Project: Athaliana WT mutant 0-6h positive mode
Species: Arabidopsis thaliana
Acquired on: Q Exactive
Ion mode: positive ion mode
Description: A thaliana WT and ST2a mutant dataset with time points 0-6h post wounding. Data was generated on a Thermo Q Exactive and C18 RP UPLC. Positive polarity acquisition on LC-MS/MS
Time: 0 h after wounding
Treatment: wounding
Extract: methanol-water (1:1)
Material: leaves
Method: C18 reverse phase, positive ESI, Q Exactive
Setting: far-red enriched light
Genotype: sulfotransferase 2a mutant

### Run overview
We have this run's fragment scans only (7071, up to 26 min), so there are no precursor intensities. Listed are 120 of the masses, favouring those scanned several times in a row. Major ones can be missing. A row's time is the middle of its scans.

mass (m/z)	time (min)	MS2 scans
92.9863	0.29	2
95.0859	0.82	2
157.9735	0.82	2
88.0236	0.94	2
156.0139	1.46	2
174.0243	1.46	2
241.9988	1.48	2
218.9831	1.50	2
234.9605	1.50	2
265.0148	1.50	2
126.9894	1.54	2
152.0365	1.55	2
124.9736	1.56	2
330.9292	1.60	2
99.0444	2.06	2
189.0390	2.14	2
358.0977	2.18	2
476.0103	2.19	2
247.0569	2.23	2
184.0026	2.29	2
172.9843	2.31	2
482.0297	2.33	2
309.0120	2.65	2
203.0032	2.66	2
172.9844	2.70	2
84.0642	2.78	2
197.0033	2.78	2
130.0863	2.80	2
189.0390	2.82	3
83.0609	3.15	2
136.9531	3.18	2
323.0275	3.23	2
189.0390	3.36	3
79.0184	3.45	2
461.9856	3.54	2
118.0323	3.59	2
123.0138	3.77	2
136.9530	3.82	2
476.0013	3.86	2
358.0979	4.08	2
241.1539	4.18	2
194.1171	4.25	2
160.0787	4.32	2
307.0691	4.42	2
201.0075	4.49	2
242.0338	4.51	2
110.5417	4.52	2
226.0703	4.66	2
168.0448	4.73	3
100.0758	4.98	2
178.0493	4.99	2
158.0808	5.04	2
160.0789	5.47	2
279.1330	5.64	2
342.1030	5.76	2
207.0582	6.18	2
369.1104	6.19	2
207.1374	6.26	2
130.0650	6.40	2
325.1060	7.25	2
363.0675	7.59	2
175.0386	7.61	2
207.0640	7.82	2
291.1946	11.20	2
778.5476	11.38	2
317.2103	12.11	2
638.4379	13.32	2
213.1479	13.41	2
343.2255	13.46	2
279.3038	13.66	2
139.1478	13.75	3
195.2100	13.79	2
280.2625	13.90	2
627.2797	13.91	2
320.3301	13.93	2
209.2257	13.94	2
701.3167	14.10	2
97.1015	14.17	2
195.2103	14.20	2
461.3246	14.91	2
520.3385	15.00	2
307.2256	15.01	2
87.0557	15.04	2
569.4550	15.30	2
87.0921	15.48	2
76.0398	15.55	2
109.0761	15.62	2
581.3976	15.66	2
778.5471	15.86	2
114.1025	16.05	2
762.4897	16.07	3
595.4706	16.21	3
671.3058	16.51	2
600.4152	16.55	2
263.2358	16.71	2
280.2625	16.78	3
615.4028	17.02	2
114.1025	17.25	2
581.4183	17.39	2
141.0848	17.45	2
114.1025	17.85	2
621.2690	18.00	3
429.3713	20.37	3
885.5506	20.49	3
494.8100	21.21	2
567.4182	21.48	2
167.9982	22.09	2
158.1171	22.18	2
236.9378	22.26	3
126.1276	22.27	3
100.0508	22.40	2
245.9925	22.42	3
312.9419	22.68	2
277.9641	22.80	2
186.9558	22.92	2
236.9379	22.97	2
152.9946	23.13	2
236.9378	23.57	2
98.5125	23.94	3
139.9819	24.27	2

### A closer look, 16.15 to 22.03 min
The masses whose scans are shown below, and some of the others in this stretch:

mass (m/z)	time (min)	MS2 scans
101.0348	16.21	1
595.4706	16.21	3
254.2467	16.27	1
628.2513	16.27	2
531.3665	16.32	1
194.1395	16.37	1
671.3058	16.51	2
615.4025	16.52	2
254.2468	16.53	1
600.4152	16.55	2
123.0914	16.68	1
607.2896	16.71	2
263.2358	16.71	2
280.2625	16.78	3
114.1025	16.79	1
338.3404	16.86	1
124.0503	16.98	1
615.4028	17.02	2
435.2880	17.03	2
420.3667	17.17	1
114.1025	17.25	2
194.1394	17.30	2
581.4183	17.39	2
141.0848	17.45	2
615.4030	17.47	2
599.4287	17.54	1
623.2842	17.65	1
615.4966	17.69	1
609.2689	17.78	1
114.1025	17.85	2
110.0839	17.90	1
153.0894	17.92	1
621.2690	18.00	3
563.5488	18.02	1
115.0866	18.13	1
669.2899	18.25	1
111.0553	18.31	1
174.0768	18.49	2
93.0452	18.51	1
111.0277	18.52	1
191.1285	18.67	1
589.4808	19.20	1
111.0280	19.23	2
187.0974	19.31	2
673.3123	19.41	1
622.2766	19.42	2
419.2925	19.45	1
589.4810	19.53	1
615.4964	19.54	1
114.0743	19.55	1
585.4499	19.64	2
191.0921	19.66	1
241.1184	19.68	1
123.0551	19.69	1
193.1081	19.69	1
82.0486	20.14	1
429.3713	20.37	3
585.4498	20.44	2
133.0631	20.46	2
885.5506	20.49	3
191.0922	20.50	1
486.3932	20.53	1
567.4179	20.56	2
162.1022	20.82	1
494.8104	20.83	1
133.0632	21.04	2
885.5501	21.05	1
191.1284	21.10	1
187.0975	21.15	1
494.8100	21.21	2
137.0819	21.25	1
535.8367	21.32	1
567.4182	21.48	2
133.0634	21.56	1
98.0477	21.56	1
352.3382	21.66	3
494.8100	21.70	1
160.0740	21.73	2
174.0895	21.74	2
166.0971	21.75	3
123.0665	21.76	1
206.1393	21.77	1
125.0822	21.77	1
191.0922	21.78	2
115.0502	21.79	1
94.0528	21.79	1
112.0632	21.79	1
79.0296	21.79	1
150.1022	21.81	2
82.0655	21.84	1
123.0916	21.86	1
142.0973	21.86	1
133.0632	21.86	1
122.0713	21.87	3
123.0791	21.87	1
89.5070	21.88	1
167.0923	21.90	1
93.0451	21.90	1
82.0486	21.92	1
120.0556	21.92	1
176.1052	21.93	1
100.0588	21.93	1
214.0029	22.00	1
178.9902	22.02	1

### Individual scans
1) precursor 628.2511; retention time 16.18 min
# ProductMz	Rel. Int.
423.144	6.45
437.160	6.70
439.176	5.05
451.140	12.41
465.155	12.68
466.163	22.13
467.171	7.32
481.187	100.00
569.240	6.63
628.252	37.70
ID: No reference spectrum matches. Candidate ion formulas, none certain: C29H43NO12P+ 0.09.

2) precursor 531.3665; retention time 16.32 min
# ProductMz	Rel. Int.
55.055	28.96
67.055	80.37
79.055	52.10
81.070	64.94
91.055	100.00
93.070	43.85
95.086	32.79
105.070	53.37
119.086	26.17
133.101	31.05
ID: Likely formula C32H50O6 ([M+H]+, ion C32H51O6+). (p = 0.75).
Fragment ions:
- m/z 55.055 C4H7+
- m/z 67.055 C5H7+
- m/z 79.055 C6H7+
- m/z 81.070 C6H9+
- m/z 91.055 C7H7+
- m/z 93.070 C7H9+
- m/z 95.086 C7H11+
- m/z 105.070 C8H9+
- m/z 119.086 C9H11+
- m/z 133.101 C10H13+

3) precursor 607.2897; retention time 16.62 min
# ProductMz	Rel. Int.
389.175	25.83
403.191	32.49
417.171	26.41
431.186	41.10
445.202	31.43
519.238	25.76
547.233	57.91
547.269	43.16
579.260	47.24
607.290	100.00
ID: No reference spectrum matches. Candidate ion formulas, none certain: C35H43O9+ 0.61. If right, neutral C35H42O9, [M+H]+. Under C35H43O9+: fragment formulas: 579.260 C33H39O9+, 547.269 C33H39O7+, 547.233 C32H35O8+, 519.238 C31H35O7+, 445.202 C28H29O5+, 431.186 C27H27O5+, 417.171 C26H25O5+, 403.191 C26H27O4+, 389.175 C25H25O4+. Mass differences fit C2H4 to 579.260.

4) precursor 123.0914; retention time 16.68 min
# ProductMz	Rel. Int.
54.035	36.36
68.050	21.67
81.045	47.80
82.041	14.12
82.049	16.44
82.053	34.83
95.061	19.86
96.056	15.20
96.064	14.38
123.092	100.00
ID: Likely formula C7H10N2 ([M+H]+, ion C7H11N2+). (p = 0.80).
Fragment ions:
- m/z 54.035 C3H4N+ (C4H7N lost)
- m/z 68.050 C4H6N+ (C3H5N lost)
- m/z 81.045 C4H5N2+ (C3H6 lost)
- m/z 95.061 C5H7N2+ (C2H4 lost)
- m/z 123.092 C7H11N2+ (precursor)

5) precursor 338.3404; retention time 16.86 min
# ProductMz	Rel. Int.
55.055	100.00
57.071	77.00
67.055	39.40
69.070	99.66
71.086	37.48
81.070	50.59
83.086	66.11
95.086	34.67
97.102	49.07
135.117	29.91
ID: Likely formula C22H43NO ([M+H]+, ion C22H44NO+). (p = 0.97).
Fragment ions:
- m/z 55.055 C4H7+
- m/z 57.071 C4H9+
- m/z 67.055 C5H7+
- m/z 69.070 C5H9+
- m/z 71.086 C5H11+
- m/z 81.070 C6H9+
- m/z 83.086 C6H11+
- m/z 95.086 C7H11+
- m/z 97.102 C7H13+
- m/z 135.117 C10H15+

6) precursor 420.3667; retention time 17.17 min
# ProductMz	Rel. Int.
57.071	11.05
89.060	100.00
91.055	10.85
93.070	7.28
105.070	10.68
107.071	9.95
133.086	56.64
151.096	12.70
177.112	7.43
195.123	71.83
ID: The ion is C23H50NO5+. Another ion of the same compound would help confirm this. (p = 0.92).
Fragment ions:
- m/z 57.071 C4H9+
- m/z 91.055 C7H7+
- m/z 93.070 C7H9+
- m/z 105.070 C8H9+
- m/z 107.071 C4H11O3+
- m/z 151.096 C6H15O4+
- m/z 195.123 C8H19O5+

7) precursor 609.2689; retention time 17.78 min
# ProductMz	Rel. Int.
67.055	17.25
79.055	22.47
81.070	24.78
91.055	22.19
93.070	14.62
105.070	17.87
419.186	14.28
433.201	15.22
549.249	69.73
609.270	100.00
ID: Ion formula probably C34H41O10+. (p = 0.60).
Fragment ions:
- m/z 67.055 C5H7+
- m/z 79.055 C6H7+
- m/z 81.070 C6H9+
- m/z 91.055 C7H7+
- m/z 93.070 C7H9+
- m/z 105.070 C8H9+
- m/z 419.186 C26H27O5+
- m/z 433.201 C27H29O5+
- m/z 549.249 C32H37O8+ (C2H4O2 lost)
- m/z 609.270 C34H41O10+ (precursor)

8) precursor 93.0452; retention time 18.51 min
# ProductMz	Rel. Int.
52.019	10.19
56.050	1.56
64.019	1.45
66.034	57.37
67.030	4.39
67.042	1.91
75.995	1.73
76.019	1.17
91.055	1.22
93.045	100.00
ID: Likely formula C5H4N2 ([M+H]+, ion C5H5N2+). (p = 0.85).
Fragment ions:
- m/z 52.019 C3H2N+ (C2H3N lost)
- m/z 66.034 C4H4N+ (HCN lost)
- m/z 67.030 C3H3N2+ (C2H2 lost)
- m/z 93.045 C5H5N2+ (precursor)

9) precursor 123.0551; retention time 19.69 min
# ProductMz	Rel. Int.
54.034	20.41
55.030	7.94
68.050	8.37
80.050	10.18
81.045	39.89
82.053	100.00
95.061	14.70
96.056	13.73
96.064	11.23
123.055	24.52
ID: Likely formula C6H6N2O ([M+H]+, ion C6H7N2O+). (p = 0.71).
Fragment ions:
- m/z 54.034 C3H4N+ (C3H3NO lost)
- m/z 55.030 C2H3N2+ (C4H4O lost)
- m/z 68.050 C4H6N+ (C2HNO lost)
- m/z 80.050 C5H6N+ (HNCO lost)
- m/z 81.045 C4H5N2+ (C2H2O lost)
- m/z 95.061 C5H7N2+ (CO lost)
- m/z 123.055 C6H7N2O+ (precursor)

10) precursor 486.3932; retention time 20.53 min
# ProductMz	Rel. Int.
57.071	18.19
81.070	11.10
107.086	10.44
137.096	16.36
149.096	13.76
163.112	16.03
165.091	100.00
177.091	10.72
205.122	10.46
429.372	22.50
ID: The ion is C31H52NO3+. (p = 0.95). Likely class: Prenol lipids.
Fragment ions:
- m/z 57.071 C4H9+
- m/z 81.070 C6H9+
- m/z 107.086 C8H11+
- m/z 137.096 C9H13O+
- m/z 149.096 C10H13O+
- m/z 163.112 C11H15O+
- m/z 165.091 C10H13O2+
- m/z 177.091 C11H13O2+
- m/z 205.122 C13H17O2+
- m/z 429.372 C29H49O2+ (C2H3NO lost)

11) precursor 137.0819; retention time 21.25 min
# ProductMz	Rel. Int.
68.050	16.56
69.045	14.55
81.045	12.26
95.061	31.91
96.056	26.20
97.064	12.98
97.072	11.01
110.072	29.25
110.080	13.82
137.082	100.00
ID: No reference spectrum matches. Candidate ion formulas, none certain: C6H9N4+ 0.88. If right, neutral C6H8N4, [M+H]+. Under C6H9N4+: assigned product ions: 110.072 C5H8N3+, 96.056 C4H6N3+, 95.061 C5H7N2+, 81.045 C4H5N2+, 69.045 C3H5N2+, 68.050 C4H6N+. Mass differences fit HCN to 110.072.

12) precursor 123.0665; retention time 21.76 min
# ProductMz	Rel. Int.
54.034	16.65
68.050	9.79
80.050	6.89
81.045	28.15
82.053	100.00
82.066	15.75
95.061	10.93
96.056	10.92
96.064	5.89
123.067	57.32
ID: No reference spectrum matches. Candidate ion formulas, none certain: C5H7N4+ 0.82. If right, neutral C5H6N4, [M+H]+. Under C5H7N4+: fragments: 96.056 C4H6N3+, 81.045 C4H5N2+, 68.050 C4H6N+, 54.034 C3H4N+. Mass differences fit HCN to 96.056.

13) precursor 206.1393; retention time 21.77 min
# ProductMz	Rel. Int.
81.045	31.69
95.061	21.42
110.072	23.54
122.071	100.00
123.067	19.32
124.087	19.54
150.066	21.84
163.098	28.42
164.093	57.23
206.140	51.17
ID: Ion formula probably C10H16N5+. (p = 0.81).
Fragment ions:
- m/z 81.045 C4H5N2+
- m/z 95.061 C5H7N2+
- m/z 110.072 C5H8N3+ (C5H8N2 lost)
- m/z 122.071 C6H8N3+ (C4H8N2 lost)
- m/z 123.067 C5H7N4+ (C5H9N lost)
- m/z 124.087 C6H10N3+ (C4H6N2 lost)
- m/z 163.098 C8H11N4+ (C2H5N lost)
- m/z 164.093 C7H10N5+ (C3H6 lost)
- m/z 206.140 C10H16N5+ (precursor)

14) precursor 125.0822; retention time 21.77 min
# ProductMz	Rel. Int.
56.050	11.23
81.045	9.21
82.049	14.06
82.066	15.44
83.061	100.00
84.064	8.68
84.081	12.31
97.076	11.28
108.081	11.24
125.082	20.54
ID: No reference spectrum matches. Candidate ion formulas, none certain: C5H9N4+ 0.60. If right, neutral C5H8N4, [M+H]+. Under C5H9N4+: fragments: 83.061 C4H7N2+, 81.045 C4H5N2+, 56.050 C3H6N+.

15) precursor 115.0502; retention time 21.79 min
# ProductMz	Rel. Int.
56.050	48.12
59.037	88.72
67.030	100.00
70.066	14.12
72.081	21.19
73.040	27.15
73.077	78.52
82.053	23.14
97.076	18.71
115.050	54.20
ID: Ion formula probably C4H7N2O2+. (p = 0.56).
Fragment ions:
- m/z 56.050 C3H6N+ (CHNO2 lost)
- m/z 67.030 C3H3N2+ (CH4O2 lost)
- m/z 73.040 C2H5N2O+ (C2H2O lost)
- m/z 115.050 C4H7N2O2+ (precursor)

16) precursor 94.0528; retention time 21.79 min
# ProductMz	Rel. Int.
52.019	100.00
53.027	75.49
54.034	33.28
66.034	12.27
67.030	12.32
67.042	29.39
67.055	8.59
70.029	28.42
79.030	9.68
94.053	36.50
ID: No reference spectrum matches. No confident formula. Mass differences fit HCN to 67.042. Fragments with one fitting formula: 79.030 C4H3N2+, 67.030 C3H3N2+, 66.034 C4H4N+, 54.034 C3H4N+, 52.019 C3H2N+.

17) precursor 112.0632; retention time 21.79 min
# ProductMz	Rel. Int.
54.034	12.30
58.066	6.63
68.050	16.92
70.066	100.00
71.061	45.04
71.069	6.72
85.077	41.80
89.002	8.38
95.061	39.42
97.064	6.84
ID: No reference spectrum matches. No confident formula. Fragments with one fitting formula: 95.061 C5H7N2+, 71.061 C3H7N2+, 70.066 C4H8N+, 68.050 C4H6N+, 58.066 C3H8N+, 54.034 C3H4N+. Often a marker: 70.066 (proline immonium); isomers are possible.

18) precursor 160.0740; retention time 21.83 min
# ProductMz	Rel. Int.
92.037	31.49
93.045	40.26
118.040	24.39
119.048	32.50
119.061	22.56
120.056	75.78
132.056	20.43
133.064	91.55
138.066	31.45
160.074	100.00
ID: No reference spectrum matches. No confident formula. Mass differences fit HCN to 133.064. Fragments with one fitting formula: 132.056 C7H6N3+, 120.056 C6H6N3+, 119.061 C7H7N2+, 118.040 C6H4N3+, 93.045 C5H5N2+.

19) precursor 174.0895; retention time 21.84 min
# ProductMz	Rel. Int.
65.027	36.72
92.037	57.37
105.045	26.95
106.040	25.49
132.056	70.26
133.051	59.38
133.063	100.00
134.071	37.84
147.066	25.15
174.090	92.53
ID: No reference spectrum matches. No confident formula. Fragments with one fitting formula: 134.071 C7H8N3+, 132.056 C7H6N3+, 106.040 C5H4N3+, 105.045 C6H5N2+.

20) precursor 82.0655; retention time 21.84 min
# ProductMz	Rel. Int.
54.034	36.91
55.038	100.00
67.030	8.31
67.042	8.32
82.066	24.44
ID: Likely formula C5H7N ([M+H]+, ion C5H8N+).

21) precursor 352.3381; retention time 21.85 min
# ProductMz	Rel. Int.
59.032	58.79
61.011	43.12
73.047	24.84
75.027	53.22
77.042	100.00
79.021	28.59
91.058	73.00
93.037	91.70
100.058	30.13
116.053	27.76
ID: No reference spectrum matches. No confident formula.

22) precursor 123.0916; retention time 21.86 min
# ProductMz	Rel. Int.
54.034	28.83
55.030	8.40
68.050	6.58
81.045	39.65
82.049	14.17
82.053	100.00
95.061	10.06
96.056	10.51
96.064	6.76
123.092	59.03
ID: Likely formula C7H10N2 ([M+H]+, ion C7H11N2+). (p = 0.79).
Fragment ions:
- m/z 54.034 C3H4N+ (C4H7N lost)
- m/z 55.030 C2H3N2+ (C5H8 lost)
- m/z 68.050 C4H6N+ (C3H5N lost)
- m/z 81.045 C4H5N2+ (C3H6 lost)
- m/z 95.061 C5H7N2+ (C2H4 lost)
- m/z 123.092 C7H11N2+ (precursor)

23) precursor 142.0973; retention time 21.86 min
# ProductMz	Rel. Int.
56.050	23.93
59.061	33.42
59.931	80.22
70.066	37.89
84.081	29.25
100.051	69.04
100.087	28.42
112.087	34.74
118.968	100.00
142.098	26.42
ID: The ion is C6H12N3O+. (p = 0.93).
Fragment ions:
- m/z 56.050 C3H6N+ (C3H6N2O lost)
- m/z 59.061 C2H7N2+ (C4H5NO lost)
- m/z 70.066 C4H8N+ (C2H4N2O lost)
- m/z 84.081 C5H10N+ (CH2N2O lost)
- m/z 100.051 C3H6N3O+ (C3H6 lost)
- m/z 100.087 C4H10N3+ (C2H2O lost)
- m/z 112.087 C5H10N3+ (CH2O lost)
- m/z 142.098 C6H12N3O+ (precursor)

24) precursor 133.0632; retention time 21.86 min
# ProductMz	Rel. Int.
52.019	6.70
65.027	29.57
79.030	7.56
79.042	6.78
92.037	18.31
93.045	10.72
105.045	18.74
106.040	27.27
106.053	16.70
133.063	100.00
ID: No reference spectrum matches. No confident formula. Mass differences fit HCN to 106.053. Fragments with one fitting formula: 106.040 C5H4N3+, 105.045 C6H5N2+, 93.045 C5H5N2+, 79.030 C4H3N2+.

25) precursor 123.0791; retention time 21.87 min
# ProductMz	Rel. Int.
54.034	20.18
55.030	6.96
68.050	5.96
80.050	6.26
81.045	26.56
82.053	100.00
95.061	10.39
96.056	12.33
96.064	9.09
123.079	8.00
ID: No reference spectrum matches. No confident formula. Fragments with one fitting formula: 96.056 C4H6N3+, 95.061 C5H7N2+, 81.045 C4H5N2+, 80.050 C5H6N+, 68.050 C4H6N+, 55.030 C2H3N2+, 54.034 C3H4N+.

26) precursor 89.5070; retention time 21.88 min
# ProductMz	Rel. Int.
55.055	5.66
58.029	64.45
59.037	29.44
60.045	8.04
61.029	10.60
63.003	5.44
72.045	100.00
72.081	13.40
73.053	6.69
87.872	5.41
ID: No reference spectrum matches. No confident formula.

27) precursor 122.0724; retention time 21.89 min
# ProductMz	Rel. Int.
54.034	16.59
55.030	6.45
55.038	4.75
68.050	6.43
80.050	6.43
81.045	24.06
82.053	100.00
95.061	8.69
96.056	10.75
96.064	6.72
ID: Likely formula C6H7N3 ([M+H]+, ion C6H8N3+). (p = 0.86).
Fragment ions:
- m/z 54.034 C3H4N+ (C3H4N2 lost)
- m/z 55.030 C2H3N2+ (C4H5N lost)
- m/z 68.050 C4H6N+ (C2H2N2 lost)
- m/z 80.050 C5H6N+ (CH2N2 lost)
- m/z 81.045 C4H5N2+ (C2H3N lost)
- m/z 95.061 C5H7N2+ (HCN lost)
- m/z 96.056 C4H6N3+ (C2H2 lost)

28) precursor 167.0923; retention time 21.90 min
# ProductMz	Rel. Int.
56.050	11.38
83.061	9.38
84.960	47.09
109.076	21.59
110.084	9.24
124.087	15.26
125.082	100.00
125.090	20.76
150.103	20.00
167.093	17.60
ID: Likely formula C7H10N4O ([M+H]+, ion C7H11N4O+). (p = 0.86). Likely class: Organonitrogen compounds.
Possible structures for C7H10N4O [M+H]+ (probability):
- 0.09 CC(=O)Nc1nc(C)nc(C)n1 (in silico)
- 0.05 CC(=O)Nc1nnc(C)c(C)n1 (in silico)
- 0.04 N-(4-amino-2-methylpyrimidin-5-yl)acetamide, CC(=O)Nc1cnc(C)nc1N
- 0.82 none of these
Fragment ions:
- m/z 56.050 C3H6N+
- m/z 83.061 C4H7N2+ (C3H4N2O lost)
- m/z 109.076 C6H9N2+ (CH2N2O lost)
- m/z 124.087 C6H10N3+ (HNCO lost)
- m/z 125.082 C5H9N4+ (C2H2O lost)
- m/z 167.093 C7H11N4O+ (precursor)

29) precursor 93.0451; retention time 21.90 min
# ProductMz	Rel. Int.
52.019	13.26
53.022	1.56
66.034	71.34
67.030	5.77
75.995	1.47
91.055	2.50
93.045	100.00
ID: Likely formula C5H4N2 ([M+H]+, ion C5H5N2+). (p = 0.85).
Fragment ions:
- m/z 52.019 C3H2N+ (C2H3N lost)
- m/z 66.034 C4H4N+ (HCN lost)
- m/z 67.030 C3H3N2+ (C2H2 lost)
- m/z 93.045 C5H5N2+ (precursor)

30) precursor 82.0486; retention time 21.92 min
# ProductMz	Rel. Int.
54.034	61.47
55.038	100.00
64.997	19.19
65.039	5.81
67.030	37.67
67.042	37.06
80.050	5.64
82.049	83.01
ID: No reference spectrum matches. No confident formula. Mass differences fit HCN to 55.038.

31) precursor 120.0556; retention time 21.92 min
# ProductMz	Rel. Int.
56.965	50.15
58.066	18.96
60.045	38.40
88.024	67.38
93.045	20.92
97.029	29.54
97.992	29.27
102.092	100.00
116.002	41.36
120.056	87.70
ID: The ion is C6H6N3+. A better scan would help confirm this. Some main peaks are unassigned, so the spectrum may be mixed.

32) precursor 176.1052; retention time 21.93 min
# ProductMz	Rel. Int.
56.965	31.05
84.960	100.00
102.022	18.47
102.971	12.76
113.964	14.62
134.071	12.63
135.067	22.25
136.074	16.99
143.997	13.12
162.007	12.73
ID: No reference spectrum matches. No confident formula. Fragments with one fitting formula: 134.071 C7H8N3+.

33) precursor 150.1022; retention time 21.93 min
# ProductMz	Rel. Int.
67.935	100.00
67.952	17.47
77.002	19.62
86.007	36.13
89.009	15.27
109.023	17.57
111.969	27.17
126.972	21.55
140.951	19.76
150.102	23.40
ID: The ion is C8H12N3+. A better scan would help confirm this. Some main peaks are unassigned, so the spectrum may be mixed.

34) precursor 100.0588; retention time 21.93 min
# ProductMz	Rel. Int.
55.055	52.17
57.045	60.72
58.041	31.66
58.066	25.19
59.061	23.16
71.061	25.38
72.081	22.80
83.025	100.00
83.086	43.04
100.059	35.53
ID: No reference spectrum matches. No confident formula.

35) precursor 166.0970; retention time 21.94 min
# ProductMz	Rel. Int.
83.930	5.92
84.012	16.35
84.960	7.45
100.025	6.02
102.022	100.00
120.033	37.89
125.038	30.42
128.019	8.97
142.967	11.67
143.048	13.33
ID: Likely formula C8H11N3O ([M+H]+, ion C8H12N3O+). A better scan would help confirm this. (p = 0.88).
Fragment ions:
- m/z 120.033 C6H4N2O+•

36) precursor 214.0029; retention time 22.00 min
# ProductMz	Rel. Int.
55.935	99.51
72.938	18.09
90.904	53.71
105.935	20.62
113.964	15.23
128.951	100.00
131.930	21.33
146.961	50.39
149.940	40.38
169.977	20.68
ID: Reads as inorganic or metal-containing ion. (p = 0.80)

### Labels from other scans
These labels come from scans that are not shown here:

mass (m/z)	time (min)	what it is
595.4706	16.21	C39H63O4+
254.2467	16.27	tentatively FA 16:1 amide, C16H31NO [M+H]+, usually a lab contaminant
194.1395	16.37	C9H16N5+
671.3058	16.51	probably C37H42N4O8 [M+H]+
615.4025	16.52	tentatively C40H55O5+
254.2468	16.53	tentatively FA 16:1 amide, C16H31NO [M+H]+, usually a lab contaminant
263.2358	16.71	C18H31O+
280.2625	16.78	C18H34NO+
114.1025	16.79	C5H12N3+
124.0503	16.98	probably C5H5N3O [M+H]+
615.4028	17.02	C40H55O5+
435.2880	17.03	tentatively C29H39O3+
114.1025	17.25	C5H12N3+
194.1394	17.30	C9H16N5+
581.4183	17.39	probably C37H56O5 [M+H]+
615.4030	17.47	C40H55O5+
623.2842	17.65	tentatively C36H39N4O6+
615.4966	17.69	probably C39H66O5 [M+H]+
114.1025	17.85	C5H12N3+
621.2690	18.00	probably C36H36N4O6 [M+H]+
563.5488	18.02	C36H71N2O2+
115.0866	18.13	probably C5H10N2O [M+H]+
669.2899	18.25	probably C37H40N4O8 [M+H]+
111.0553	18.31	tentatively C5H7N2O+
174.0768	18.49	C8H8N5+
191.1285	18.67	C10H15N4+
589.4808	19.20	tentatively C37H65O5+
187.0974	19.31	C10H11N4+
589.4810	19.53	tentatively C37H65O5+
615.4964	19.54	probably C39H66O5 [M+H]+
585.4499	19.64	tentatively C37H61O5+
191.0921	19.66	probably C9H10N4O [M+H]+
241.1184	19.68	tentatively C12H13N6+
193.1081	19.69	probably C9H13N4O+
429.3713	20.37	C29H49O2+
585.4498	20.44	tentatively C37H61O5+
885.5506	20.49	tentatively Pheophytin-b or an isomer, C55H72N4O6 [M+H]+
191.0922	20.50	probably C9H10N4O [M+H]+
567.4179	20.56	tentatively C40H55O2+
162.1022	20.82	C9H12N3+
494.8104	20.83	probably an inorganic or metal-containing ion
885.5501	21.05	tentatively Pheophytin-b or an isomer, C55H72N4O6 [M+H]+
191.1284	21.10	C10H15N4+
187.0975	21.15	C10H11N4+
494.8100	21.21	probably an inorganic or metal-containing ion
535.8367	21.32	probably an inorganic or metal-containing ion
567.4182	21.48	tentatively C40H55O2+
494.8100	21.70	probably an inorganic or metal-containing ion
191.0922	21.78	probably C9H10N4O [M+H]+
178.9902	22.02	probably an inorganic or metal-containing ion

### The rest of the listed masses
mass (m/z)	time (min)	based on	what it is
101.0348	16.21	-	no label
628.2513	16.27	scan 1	no label
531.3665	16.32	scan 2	probably C32H50O6 [M+H]+
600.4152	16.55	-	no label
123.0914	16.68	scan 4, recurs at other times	probably C7H10N2 [M+H]+ (perhaps background, or a peak's tail)
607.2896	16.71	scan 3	no label
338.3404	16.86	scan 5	probably C22H43NO [M+H]+
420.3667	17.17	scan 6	probably C23H50NO5+
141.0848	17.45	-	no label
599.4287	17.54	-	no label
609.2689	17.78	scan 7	tentatively C34H41O10+
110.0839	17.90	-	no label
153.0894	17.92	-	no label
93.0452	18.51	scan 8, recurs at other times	probably C5H4N2 [M+H]+ (perhaps background, or a peak's tail)
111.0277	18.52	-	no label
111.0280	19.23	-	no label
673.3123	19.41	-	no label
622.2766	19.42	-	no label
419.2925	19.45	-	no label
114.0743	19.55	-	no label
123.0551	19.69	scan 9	probably C6H6N2O [M+H]+
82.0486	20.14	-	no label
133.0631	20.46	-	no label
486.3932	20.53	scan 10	C31H52NO3+
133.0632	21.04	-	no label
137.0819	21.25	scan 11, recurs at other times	no label (perhaps background, or a peak's tail)
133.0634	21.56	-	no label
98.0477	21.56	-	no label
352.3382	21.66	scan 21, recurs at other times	no label (perhaps background, or a peak's tail)
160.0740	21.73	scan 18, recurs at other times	no label (perhaps background, or a peak's tail)
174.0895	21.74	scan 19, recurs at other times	no label (perhaps background, or a peak's tail)
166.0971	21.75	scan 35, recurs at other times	probably C8H11N3O [M+H]+ (perhaps background, or a peak's tail)
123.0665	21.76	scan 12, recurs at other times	no label (perhaps background, or a peak's tail)
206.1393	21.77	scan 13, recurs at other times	tentatively C10H16N5+ (perhaps background, or a peak's tail)
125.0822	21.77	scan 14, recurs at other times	no label (perhaps background, or a peak's tail)
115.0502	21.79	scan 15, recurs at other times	tentatively C4H7N2O2+ (perhaps background, or a peak's tail)
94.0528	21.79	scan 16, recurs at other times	no label (perhaps background, or a peak's tail)
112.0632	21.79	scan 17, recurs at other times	no label (perhaps background, or a peak's tail)
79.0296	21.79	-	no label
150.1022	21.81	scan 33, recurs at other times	probably C8H12N3+ (the spectrum may be mixed) (perhaps background, or a peak's tail)
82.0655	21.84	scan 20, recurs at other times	probably C5H7N [M+H]+ (perhaps background, or a peak's tail)
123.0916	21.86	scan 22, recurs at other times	probably C7H10N2 [M+H]+ (perhaps background, or a peak's tail)
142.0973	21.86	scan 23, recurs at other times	C6H12N3O+ (perhaps background, or a peak's tail)
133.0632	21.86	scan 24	no label
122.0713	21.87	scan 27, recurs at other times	probably C6H7N3 [M+H]+ (perhaps background, or a peak's tail)
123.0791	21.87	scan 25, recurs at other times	no label (perhaps background, or a peak's tail)
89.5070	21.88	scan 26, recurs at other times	no label (perhaps background, or a peak's tail)
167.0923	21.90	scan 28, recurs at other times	probably C7H10N4O [M+H]+ (perhaps background, or a peak's tail)
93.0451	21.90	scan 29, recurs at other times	probably C5H4N2 [M+H]+ (perhaps background, or a peak's tail)
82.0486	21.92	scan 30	no label
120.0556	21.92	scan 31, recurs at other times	probably C6H6N3+ (the spectrum may be mixed) (perhaps background, or a peak's tail)
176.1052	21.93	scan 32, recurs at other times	no label (perhaps background, or a peak's tail)
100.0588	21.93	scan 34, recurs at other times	no label (perhaps background, or a peak's tail)
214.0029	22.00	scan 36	probably an inorganic or metal-containing ion